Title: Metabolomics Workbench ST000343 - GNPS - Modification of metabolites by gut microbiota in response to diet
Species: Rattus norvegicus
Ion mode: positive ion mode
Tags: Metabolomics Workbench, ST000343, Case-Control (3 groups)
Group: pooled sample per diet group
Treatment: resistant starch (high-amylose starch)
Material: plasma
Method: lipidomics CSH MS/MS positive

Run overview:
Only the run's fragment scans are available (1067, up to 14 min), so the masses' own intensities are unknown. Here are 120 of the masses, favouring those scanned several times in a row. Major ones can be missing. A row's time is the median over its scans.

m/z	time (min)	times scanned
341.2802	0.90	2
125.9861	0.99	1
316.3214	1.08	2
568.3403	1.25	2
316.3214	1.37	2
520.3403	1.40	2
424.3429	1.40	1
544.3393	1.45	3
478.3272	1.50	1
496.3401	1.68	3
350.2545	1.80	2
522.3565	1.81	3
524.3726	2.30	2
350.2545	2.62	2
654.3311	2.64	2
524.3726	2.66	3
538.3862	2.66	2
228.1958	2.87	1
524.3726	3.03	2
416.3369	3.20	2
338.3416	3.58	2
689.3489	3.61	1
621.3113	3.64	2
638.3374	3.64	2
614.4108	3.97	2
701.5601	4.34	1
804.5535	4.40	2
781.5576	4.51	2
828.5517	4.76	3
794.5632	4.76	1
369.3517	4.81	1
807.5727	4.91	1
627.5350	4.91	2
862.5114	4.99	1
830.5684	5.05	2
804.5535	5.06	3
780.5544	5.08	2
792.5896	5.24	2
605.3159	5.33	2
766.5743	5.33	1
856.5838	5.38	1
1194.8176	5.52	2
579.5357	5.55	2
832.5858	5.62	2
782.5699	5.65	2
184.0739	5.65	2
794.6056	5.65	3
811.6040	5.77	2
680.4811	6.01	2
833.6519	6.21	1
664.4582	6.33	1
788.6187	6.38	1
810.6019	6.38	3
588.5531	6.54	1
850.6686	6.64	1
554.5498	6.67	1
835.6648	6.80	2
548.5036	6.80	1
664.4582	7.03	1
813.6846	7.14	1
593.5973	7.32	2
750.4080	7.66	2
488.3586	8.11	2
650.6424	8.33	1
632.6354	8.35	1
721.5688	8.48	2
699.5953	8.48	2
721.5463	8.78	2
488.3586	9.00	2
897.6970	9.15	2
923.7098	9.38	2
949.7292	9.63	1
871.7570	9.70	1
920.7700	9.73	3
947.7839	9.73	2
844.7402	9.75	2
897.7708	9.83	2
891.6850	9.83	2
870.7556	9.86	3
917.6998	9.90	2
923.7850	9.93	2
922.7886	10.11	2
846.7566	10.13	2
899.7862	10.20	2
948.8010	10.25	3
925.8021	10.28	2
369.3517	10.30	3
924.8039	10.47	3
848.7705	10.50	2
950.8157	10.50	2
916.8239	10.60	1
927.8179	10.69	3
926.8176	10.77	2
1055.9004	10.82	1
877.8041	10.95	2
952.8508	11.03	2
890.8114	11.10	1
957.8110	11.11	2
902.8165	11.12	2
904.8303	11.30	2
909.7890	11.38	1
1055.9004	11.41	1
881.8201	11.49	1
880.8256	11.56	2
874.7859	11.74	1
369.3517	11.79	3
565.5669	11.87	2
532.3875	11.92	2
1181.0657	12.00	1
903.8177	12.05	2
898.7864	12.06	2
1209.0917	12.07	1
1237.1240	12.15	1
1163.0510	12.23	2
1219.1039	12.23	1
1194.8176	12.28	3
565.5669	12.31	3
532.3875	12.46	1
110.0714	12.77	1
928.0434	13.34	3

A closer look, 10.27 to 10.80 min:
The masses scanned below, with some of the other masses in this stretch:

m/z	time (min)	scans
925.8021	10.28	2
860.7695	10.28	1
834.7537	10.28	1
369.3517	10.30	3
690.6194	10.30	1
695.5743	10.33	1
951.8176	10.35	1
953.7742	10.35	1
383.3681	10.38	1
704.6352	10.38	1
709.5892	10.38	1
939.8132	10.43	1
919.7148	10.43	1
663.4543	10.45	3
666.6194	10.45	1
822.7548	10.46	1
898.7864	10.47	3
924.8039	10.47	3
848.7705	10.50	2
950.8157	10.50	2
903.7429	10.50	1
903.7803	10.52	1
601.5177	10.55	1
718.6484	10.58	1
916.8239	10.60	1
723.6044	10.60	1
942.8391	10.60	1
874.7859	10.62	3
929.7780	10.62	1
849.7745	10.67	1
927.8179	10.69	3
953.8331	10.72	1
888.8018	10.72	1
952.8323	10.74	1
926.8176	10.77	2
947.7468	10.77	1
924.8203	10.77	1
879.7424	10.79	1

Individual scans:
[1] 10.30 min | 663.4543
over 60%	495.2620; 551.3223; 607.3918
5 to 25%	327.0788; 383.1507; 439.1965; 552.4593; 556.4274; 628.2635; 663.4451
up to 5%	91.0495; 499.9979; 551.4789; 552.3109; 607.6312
Composition C42H64O4P+; not identified further. This scan alone may not settle the call.

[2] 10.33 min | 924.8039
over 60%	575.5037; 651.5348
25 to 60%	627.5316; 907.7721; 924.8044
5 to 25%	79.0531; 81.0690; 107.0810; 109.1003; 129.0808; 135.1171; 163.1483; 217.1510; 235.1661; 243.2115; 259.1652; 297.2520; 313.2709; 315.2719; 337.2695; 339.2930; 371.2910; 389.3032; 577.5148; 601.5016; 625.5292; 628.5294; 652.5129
Composition C59H106NO6+; not identified further. (p = 0.98). Likely class: Glycerolipids.
Peak formulas, by exact mass:
924.8044: precursor
907.7721: C59H103O6+ (loss of NH3)
651.5348: C43H71O4+
628.5294: C40H70NO4+
627.5316: C41H71O4+
389.3032: C25H41O3+
163.1483: C12H19+
135.1171: C10H15+
109.1003: C8H13+
81.0690: C6H9+
79.0531: C6H7+

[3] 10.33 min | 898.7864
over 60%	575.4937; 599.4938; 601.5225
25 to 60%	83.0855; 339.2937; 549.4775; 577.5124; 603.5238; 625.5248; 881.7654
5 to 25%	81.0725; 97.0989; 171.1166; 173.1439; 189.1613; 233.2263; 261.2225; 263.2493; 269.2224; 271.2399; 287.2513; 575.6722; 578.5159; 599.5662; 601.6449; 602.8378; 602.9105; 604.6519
Composition C57H104NO6+; not identified further.

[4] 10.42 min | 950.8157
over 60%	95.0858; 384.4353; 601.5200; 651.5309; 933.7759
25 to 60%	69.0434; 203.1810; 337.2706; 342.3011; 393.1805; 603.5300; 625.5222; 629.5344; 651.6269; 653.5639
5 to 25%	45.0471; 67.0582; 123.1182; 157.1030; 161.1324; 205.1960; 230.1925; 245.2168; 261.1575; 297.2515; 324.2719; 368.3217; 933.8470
Best ion formula, uncertain: C61H108NO6+.

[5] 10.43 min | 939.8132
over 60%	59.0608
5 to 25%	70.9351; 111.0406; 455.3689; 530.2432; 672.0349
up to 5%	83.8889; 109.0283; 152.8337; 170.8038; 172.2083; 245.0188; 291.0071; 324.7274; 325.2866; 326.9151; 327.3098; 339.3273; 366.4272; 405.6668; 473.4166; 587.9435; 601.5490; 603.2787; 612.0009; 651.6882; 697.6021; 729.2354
Composition C59H107N2O6+; not identified further. Another ion of the same compound would help confirm this. (p = 0.95).
Peak formulas, by exact mass:
59.0608: C2H7N2+

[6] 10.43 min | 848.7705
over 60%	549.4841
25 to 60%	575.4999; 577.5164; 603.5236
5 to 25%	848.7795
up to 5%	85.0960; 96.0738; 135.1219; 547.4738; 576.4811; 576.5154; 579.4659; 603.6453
[M+NH4]+ of TG 50:2, C53H98O6 (rule-based lipid annotation).
Peak formulas, by exact mass:
577.5164: C37H69O4+
575.4999: C37H67O4+
549.4841: C35H65O4+

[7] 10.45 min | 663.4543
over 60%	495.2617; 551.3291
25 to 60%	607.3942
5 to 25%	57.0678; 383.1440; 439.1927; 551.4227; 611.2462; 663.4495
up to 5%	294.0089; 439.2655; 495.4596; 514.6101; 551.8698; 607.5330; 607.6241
Composition C42H64O4P+; not identified further. This scan alone may not settle the call.

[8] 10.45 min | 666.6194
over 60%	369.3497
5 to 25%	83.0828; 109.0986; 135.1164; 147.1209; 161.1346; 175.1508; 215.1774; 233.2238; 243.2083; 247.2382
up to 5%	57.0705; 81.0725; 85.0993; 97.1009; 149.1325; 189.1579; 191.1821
[M+NH4]+ of CE 18:2, C45H76O2 (rule-based lipid annotation).
Peak formulas, by exact mass:
369.3497: C27H45+
149.1325: C11H17+
135.1164: C10H15+
97.1009: C7H13+

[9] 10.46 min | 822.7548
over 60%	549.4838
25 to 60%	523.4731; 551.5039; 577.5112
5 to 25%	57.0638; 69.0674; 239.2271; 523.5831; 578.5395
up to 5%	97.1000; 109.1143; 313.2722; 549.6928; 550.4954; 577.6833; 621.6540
Lipid: TG 48:1 (C51H96O6, [M+NH4]+). Sum composition; the individual chains are not resolved.
Peak formulas, by exact mass:
551.5039: C35H67O4+
313.2722: C19H37O3+

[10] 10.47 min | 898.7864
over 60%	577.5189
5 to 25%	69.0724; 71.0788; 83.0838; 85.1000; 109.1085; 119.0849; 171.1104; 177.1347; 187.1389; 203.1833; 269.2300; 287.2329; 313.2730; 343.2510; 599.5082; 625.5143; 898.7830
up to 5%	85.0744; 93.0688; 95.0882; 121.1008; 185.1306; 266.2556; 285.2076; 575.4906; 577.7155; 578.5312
Best ion formula, uncertain: C57H104NO6+.
Peak formulas, by exact mass:
898.7830: precursor
577.5189: C37H69O4+
313.2730: C19H37O3+
119.0849: C9H11+
85.1000: C6H13+

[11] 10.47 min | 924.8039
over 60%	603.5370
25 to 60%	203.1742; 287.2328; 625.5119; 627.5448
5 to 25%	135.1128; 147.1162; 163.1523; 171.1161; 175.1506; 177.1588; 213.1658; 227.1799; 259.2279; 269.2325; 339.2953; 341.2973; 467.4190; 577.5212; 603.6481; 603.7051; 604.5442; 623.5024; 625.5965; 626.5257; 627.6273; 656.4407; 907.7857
Composition C59H106NO6+; not identified further.

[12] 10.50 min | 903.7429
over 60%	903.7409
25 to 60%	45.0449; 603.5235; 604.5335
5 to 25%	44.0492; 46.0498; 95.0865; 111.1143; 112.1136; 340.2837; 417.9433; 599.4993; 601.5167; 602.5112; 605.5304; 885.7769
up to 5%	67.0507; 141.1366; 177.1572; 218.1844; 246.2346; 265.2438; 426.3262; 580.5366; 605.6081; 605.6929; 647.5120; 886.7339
Composition C57H100NaO6+; not identified further. Another ion of the same compound would help confirm this.

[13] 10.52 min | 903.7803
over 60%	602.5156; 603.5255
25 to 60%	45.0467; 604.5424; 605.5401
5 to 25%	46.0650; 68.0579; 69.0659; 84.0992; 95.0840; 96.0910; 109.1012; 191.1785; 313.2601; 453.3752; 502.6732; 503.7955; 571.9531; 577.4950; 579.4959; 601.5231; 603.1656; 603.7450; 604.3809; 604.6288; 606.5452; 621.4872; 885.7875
Best ion formula, uncertain: C60H103O5+. Much of the strong signal is not assigned to this ion.

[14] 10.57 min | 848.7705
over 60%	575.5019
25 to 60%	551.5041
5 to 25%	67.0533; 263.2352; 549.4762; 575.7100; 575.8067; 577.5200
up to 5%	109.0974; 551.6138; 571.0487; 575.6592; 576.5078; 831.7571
triacylglycerol; TG 50:2; C53H98O6; [M+NH4]+. Only the total of carbons and double bonds is known.
Peak formulas, by exact mass:
575.5019: C37H67O4+
263.2352: C18H31O+
67.0533: C5H7+

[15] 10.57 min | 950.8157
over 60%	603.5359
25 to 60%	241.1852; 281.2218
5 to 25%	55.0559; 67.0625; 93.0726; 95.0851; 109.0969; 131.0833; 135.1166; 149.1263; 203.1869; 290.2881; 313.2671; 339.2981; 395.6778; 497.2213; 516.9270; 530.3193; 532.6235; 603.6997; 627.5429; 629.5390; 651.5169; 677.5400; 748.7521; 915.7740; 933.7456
Best ion formula, uncertain: C61H108NO6+.

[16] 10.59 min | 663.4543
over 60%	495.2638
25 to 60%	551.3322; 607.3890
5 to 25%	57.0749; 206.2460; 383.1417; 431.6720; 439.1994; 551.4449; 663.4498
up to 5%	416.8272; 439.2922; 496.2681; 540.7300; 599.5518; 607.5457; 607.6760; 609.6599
[M+H]+ of C42H63O4P, probably Tris(2,4-di-tert-butylphenyl)phosphate, CC(C)(C)c1ccc(OP(=O)(Oc2ccc(C(C)(C)C)cc2C(C)(C)C)Oc2ccc(C(C)(C)C)cc2C(C)(C)C)c(C(C)(C)C)c1. This scan alone may not settle the call. (p = 0.74).
Possible structures for C42H63O4P [M+H]+ (probability):
Tris(2,4-di-tert-butylphenyl)phosphate, CC(C)(C)c1ccc(OP(=O)(Oc2ccc(C(C)(C)C)cc2C(C)(C)C)Oc2ccc(C(C)(C)C)cc2C(C)(C)C)c(C(C)(C)C)c1 0.74
tris(3,5-ditert-butylphenyl) phosphate, CC(C)(C)c1cc(OP(=O)(Oc2cc(C(C)(C)C)cc(C(C)(C)C)c2)Oc2cc(C(C)(C)C)cc(C(C)(C)C)c2)cc(C(C)(C)C)c1 0.04
other 0.22
Peak formulas, by exact mass:
663.4498: precursor
607.3890: C38H56O4P+ (loss of C4H8)
495.2638: C30H40O4P+

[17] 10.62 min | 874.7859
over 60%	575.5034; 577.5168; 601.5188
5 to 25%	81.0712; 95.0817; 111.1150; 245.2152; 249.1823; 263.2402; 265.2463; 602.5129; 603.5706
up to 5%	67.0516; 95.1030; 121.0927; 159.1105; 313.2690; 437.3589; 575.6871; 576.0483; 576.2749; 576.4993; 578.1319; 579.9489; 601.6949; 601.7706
Level 3: TG 52:3 | C55H100O6 | [M+NH4]+.
Peak formulas, by exact mass:
603.5706: C40H75O3+
602.5129: C38H68NO4+
601.5188: C39H69O4+
577.5168: C37H69O4+
575.5034: C37H67O4+

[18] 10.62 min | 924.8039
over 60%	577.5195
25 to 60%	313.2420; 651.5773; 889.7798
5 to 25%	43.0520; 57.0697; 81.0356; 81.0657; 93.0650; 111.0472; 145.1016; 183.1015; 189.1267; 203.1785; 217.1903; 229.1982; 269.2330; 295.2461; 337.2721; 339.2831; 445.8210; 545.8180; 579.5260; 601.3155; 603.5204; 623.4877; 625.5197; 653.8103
Composition C59H106NO6+; not identified further.

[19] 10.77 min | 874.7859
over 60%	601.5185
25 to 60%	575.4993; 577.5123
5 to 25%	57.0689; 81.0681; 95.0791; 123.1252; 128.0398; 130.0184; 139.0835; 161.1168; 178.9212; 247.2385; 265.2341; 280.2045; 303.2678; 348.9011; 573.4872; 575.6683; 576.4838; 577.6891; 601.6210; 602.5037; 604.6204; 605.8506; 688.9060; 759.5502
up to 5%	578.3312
triacylglycerol; TG 52:3; C55H100O6; [M+NH4]+.
Peak formulas, by exact mass:
601.5185: C39H69O4+
575.4993: C37H67O4+
573.4872: C37H65O4+
303.2678: C21H35O+
280.2045: C20H26N+
161.1168: C8H17O3+
57.0689: C4H9+

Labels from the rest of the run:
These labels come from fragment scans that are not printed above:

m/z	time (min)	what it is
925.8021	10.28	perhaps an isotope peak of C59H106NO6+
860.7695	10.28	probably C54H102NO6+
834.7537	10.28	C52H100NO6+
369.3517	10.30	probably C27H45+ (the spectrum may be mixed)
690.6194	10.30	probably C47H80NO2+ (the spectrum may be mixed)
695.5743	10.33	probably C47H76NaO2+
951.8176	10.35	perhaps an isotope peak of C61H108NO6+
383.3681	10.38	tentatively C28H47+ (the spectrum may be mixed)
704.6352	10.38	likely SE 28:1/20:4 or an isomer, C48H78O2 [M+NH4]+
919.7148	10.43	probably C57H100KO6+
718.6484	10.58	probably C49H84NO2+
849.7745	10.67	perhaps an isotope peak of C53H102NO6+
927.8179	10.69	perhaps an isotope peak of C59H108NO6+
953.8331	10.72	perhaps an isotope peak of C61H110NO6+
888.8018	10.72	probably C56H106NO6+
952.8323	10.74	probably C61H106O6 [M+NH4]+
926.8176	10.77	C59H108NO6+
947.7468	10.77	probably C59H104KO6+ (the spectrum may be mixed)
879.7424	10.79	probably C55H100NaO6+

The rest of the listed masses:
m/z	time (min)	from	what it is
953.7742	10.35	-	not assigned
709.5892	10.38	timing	probably [M+Na]+ of the molecule that gives 704.6352 (likely SE 28:1/20:4 or an isomer)
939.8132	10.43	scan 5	probably C59H107N2O6+
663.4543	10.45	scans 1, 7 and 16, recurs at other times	likely Tris(2,4-di-tert-butylphenyl)phosphate, C42H63O4P [M+H]+, usually a lab contaminant (perhaps background, or a peak's tail)
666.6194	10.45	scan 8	CE 18:2, C45H76O2 [M+NH4]+
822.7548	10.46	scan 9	TG 48:1, C51H96O6 [M+NH4]+
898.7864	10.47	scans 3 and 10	probably C57H104NO6+
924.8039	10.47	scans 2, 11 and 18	C59H106NO6+
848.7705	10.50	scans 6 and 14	TG 50:2, C53H98O6 [M+NH4]+
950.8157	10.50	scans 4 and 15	tentatively C61H108NO6+
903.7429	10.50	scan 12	probably C57H100NaO6+
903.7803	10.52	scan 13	tentatively C60H103O5+ (the spectrum may be mixed)
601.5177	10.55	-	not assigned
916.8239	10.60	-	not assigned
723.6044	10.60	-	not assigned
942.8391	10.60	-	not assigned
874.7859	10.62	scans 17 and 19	TG 52:3, C55H100O6 [M+NH4]+
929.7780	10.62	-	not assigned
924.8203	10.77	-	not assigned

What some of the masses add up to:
- At 10.38 min, 2 masses probably come from one molecule, likely SE 28:1/20:4 or an isomer (C48H78O2): 704.6352 [M+NH4]+ and 709.5892 [M+Na]+.